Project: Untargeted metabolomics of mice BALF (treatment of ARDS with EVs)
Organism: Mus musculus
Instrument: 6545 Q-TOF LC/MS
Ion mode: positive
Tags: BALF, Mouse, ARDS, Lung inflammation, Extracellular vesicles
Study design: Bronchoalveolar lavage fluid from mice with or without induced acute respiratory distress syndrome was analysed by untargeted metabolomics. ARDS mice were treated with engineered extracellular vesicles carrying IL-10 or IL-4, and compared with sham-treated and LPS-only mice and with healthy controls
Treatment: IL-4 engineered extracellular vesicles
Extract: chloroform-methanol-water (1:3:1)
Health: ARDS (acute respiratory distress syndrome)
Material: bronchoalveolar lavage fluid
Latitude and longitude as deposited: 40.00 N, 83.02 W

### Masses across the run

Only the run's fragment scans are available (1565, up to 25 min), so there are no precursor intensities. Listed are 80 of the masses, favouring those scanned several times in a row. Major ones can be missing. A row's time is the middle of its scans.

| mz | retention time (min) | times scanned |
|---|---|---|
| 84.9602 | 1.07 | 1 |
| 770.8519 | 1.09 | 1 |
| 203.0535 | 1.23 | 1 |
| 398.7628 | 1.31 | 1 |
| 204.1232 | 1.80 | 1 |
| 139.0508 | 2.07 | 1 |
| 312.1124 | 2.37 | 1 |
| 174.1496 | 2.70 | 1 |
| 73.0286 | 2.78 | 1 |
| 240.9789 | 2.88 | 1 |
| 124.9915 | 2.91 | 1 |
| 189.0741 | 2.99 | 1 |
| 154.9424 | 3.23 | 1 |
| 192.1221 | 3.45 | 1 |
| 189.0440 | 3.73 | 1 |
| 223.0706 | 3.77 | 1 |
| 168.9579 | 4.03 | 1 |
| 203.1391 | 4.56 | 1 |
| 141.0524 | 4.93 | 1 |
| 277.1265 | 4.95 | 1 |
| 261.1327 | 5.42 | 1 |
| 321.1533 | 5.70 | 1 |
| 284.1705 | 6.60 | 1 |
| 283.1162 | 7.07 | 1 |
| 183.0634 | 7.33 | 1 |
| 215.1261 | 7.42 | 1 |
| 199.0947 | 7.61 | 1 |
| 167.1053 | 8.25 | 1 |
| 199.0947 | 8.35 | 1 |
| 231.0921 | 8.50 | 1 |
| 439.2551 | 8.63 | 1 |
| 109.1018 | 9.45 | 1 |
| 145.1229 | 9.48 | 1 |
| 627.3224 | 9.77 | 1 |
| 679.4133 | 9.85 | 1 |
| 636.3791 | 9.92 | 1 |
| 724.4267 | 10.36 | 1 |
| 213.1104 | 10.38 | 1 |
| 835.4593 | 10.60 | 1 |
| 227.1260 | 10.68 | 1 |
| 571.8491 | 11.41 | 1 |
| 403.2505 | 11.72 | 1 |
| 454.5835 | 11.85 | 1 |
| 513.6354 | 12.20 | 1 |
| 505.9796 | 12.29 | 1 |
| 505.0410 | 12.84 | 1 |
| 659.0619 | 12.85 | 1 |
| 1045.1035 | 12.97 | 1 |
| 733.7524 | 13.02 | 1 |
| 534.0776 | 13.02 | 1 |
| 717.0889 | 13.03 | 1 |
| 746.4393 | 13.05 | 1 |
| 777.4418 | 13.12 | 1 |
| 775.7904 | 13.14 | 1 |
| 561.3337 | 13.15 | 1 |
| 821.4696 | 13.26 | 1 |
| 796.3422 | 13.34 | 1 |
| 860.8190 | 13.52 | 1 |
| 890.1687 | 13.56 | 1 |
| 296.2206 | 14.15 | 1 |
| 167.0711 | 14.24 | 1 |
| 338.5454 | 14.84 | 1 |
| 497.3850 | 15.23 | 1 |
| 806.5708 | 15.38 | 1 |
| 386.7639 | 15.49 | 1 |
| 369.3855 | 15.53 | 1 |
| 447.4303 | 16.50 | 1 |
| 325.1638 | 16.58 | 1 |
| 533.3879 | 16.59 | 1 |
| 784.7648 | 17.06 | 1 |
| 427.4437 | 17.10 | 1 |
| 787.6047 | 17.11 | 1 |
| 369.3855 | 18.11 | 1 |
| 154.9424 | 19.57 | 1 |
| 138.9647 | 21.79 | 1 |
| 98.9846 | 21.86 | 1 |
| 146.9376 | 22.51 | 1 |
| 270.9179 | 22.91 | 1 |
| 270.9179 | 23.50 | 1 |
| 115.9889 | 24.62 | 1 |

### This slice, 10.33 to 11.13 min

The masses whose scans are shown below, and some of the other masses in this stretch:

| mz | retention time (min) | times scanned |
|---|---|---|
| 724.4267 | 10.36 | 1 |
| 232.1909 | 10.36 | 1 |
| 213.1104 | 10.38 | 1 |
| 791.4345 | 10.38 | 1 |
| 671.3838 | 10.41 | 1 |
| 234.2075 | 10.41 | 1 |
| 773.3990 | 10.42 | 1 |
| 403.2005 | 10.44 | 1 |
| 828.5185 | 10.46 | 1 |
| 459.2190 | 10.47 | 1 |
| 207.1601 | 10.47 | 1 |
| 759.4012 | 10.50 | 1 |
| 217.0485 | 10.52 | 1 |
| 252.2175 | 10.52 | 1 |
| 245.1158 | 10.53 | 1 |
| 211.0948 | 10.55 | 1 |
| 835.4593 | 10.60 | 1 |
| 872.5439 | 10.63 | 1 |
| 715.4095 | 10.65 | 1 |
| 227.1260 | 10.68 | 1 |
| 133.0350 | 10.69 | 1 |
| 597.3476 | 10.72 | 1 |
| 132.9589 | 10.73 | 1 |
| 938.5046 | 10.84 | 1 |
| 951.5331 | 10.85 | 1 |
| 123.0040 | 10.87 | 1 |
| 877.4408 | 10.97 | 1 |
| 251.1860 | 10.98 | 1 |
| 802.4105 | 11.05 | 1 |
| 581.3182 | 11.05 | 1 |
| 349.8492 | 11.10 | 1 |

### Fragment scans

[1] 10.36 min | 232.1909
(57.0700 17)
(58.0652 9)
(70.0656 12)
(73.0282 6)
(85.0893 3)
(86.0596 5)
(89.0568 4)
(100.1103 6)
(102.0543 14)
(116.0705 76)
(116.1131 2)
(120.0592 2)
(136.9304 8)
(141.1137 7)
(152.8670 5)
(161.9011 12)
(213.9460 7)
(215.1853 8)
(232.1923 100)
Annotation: Tentative composition C12H26NO3+. Estimated probability 0.74.
Peaks:
  57.0700 C4H9+ loss of C8H17NO3
  58.0652 C3H8N+ loss of C9H18O3
  70.0656 C4H8N+ loss of C8H18O3
  73.0282 C3H5O2+ loss of C9H21NO
  86.0596 C4H8NO+ loss of C8H18O2
  102.0543 C4H8NO2+ loss of C8H18O
  116.0705 C5H10NO2+ loss of C7H16O
  232.1923 precursor

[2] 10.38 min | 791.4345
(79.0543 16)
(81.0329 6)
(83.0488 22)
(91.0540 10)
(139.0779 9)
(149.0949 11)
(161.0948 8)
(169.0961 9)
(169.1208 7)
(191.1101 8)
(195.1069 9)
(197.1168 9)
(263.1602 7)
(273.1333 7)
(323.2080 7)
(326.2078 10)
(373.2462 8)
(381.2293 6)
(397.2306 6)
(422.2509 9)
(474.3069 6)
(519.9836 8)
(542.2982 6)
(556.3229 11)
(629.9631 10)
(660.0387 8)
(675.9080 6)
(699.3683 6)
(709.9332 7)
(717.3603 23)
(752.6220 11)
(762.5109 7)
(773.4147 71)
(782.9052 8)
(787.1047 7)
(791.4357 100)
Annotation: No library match. No confident formula.

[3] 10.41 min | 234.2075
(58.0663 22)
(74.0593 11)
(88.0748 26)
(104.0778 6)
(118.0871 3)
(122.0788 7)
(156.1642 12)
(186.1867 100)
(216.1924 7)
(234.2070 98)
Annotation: Tentative composition C12H28NO3+. A better scan would help confirm this.

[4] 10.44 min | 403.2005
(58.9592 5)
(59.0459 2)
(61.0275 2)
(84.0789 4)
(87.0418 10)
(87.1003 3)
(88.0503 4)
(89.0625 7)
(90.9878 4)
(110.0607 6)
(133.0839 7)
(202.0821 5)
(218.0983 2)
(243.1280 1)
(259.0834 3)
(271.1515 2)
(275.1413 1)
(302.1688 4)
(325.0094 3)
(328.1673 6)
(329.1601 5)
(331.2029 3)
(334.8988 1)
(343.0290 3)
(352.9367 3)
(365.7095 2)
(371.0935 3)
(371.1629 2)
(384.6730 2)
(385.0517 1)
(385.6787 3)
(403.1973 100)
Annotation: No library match. No confident formula. Precursor loses C2H5NO2 to 328.1673.

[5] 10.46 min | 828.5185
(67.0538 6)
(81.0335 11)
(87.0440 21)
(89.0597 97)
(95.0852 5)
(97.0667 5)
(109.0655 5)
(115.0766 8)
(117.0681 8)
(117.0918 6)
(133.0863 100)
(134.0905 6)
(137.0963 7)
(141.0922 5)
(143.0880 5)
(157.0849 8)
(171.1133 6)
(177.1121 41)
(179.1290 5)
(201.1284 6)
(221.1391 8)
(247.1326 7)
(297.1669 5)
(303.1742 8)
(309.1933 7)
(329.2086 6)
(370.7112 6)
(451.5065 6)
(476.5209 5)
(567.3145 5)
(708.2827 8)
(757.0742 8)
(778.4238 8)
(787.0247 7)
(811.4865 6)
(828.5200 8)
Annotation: [M+NH4]+ of C36H74O19, probably OCCOCCOCCOCCOCCOCCOCCOCCOCCOCCOCCOCCOCCOCCOCCOCCOCCOCCO. Estimated probability 0.70.
Possible structures for C36H74O19 [M+NH4]+ (probability):
  OCCOCCOCCOCCOCCOCCOCCOCCOCCOCCOCCOCCOCCOCCOCCOCCOCCOCCO, p=70%
  other, p=30%
Peaks:
  67.0538 C5H7+
  81.0335 C5H5O+
  87.0440 C4H7O2+
  89.0597 C4H9O2+ (*CCOCCO)
  95.0852 C7H11+
  109.0655 C7H9O+
  117.0918 C6H13O2+
  133.0863 C6H13O3+ (*CCOCCOCCO)
  137.0963 C9H13O+
  141.0922 C8H13O2+
  177.1121 C8H17O4+ (*CCOCCOCCOCCO)
  179.1290 C8H19O4+ (*CCOCCOCCOCCO)
  201.1284 C14H17O+
  221.1391 C10H21O5+ (*CCOCCOCCOCCOCCO)
  247.1326 C15H19O3+
  303.1742 C22H23O+
  811.4865 C36H75O19+ loss of NH3
  828.5200 precursor

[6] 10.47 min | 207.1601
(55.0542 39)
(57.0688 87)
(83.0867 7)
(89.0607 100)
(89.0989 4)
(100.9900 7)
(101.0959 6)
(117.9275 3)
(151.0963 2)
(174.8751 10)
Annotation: [M+H]+ of C10H22O4, probably Triethylene glycol monobutyl ether, CCCCOCCOCCOCCO. A better scan would help confirm this. Estimated probability 0.85.
Possible structures for C10H22O4 [M+H]+ (probability):
  Triethylene glycol monobutyl ether, CCCCOCCOCCOCCO, p=85%
  other, p=15%
Peaks:
  55.0542 C4H7+
  89.0607 C4H9O2+ (*CCOCCO)
  101.0959 C6H13O+ (*CCOCCCC)

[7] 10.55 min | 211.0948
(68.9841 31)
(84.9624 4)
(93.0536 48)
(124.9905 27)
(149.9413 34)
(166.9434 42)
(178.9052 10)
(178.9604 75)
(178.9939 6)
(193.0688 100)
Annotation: The ion is C9H16NaO4+. This ion alone may not settle the call. Some main peaks are unassigned, so the spectrum may be mixed.

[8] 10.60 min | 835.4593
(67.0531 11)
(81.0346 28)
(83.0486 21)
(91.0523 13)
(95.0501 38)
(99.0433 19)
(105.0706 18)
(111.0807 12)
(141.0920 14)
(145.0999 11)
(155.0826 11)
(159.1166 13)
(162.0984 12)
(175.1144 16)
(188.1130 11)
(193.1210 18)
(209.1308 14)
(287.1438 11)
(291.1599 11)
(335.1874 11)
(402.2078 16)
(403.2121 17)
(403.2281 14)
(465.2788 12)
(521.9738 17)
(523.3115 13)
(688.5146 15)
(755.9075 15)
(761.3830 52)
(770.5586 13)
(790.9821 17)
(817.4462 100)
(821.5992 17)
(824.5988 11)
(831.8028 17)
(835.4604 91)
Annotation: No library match. No confident formula. Precursor loses H2O to 817.4462.

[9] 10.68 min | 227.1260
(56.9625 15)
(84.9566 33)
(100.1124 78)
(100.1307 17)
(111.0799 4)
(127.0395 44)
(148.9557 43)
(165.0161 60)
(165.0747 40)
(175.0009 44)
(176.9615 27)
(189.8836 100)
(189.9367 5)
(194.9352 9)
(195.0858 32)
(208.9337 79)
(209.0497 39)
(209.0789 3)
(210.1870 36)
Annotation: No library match. No confident formula.

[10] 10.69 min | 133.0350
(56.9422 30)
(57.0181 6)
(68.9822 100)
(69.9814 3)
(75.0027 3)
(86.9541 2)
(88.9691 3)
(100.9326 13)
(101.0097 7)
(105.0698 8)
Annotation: Probably not a sample metabolite as such: magnesium adduct ion, MgC3H9O4+. Estimated probability 0.74.

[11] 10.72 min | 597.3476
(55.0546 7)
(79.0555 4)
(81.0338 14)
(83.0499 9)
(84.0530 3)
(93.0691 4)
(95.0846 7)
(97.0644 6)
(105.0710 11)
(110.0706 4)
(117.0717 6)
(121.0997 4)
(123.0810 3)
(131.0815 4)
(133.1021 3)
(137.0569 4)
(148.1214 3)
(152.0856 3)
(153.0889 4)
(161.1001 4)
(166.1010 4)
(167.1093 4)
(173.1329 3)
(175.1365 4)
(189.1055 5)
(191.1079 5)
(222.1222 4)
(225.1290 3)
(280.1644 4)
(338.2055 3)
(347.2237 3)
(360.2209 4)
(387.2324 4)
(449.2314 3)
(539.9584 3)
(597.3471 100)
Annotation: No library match. No confident formula.

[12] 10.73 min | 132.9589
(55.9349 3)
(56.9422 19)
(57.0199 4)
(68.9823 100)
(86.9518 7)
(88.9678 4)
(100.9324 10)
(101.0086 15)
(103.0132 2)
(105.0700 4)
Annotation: Reads as inorganic or metal-containing ion. Estimated probability 0.80.

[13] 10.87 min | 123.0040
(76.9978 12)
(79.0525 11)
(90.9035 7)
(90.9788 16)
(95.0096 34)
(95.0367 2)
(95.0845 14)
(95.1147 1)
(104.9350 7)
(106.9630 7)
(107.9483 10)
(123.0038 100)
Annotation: Reads as inorganic or metal-containing ion. A better scan would help confirm this. Estimated probability 0.64.

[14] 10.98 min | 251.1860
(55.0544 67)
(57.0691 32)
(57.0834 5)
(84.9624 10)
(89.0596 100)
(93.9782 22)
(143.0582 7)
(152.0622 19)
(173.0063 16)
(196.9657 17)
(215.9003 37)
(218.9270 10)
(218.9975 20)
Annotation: Ion C12H27O5+, likely [M+H]+ of C12H26O5; structure open. Estimated probability 0.80.
Possible structures for C12H26O5 [M+H]+ (probability):
  Tetraethyleneglycol monobutyl ether, CCCCOCCOCCOCCOCCO, p=13%
  other, p=87%
Peaks:
  55.0544 C4H7+
  57.0691 C4H9+ loss of C8H18O5
  89.0596 C4H9O2+ loss of C8H18O3

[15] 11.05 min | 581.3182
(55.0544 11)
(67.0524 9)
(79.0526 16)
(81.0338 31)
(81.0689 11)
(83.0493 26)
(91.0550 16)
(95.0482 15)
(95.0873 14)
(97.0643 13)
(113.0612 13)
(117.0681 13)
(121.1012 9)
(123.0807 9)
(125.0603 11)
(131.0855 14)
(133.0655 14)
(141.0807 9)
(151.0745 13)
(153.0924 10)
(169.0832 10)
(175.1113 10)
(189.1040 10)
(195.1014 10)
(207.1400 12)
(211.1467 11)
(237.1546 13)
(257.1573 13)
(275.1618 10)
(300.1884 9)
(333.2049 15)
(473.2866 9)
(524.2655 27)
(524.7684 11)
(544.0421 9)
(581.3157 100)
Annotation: Tentative composition C27H49O13+.

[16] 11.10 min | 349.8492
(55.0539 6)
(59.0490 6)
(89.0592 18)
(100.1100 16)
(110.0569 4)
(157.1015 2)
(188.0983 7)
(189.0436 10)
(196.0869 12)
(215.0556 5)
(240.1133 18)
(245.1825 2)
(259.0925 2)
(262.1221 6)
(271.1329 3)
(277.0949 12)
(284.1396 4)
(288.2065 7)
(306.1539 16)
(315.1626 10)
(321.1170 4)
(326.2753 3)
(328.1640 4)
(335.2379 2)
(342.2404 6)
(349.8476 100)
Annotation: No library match. No confident formula.

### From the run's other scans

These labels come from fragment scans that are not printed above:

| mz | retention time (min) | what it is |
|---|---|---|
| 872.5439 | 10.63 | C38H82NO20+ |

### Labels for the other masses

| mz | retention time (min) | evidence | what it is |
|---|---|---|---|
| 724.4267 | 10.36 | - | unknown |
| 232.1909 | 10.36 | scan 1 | tentatively C12H26NO3+ |
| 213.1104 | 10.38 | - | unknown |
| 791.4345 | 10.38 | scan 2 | unknown |
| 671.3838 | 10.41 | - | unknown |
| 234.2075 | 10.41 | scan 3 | tentatively C12H28NO3+ |
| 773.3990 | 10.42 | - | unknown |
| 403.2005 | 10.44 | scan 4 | unknown |
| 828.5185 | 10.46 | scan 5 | likely OCCOCCOCCOCCOCCOCCOCCOCCOCCOCCOCCOCCOCCOCCOCCOCCOCCOCCO, C36H74O19 [M+NH4]+, usually a lab contaminant |
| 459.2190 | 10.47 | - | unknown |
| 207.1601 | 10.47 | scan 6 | likely Triethylene glycol monobutyl ether, C10H22O4 [M+H]+, usually a lab contaminant |
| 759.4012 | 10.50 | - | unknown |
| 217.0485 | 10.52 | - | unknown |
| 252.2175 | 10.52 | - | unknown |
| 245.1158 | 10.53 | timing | probably [M+K]+ of the molecule that gives 207.1601 (likely Triethylene glycol monobutyl ether), usually a lab contaminant |
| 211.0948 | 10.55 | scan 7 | probably C9H16NaO4+ (the spectrum may be mixed) |
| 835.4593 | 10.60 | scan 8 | unknown |
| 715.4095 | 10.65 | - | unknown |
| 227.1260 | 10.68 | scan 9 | unknown |
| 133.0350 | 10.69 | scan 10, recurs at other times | probably a magnesium adduct ion (perhaps background, or a peak's tail) |
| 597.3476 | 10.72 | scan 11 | unknown |
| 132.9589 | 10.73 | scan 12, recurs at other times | probably an inorganic or metal-containing ion (perhaps background, or a peak's tail) |
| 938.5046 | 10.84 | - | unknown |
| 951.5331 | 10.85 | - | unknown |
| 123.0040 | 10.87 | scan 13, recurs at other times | probably an inorganic or metal-containing ion (perhaps background, or a peak's tail) |
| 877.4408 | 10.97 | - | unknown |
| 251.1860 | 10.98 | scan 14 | probably C12H26O5 [M+H]+ |
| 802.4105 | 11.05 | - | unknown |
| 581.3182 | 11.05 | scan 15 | tentatively C27H49O13+ |
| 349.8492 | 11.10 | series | probably an ethoxylated polymer, in a series with steps of C2H4O |

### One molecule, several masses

- At 10.47 min, 2 masses probably come from one molecule, likely Triethylene glycol monobutyl ether (C10H22O4), usually a lab contaminant: 207.1601 [M+H]+ and 245.1158 [M+K]+.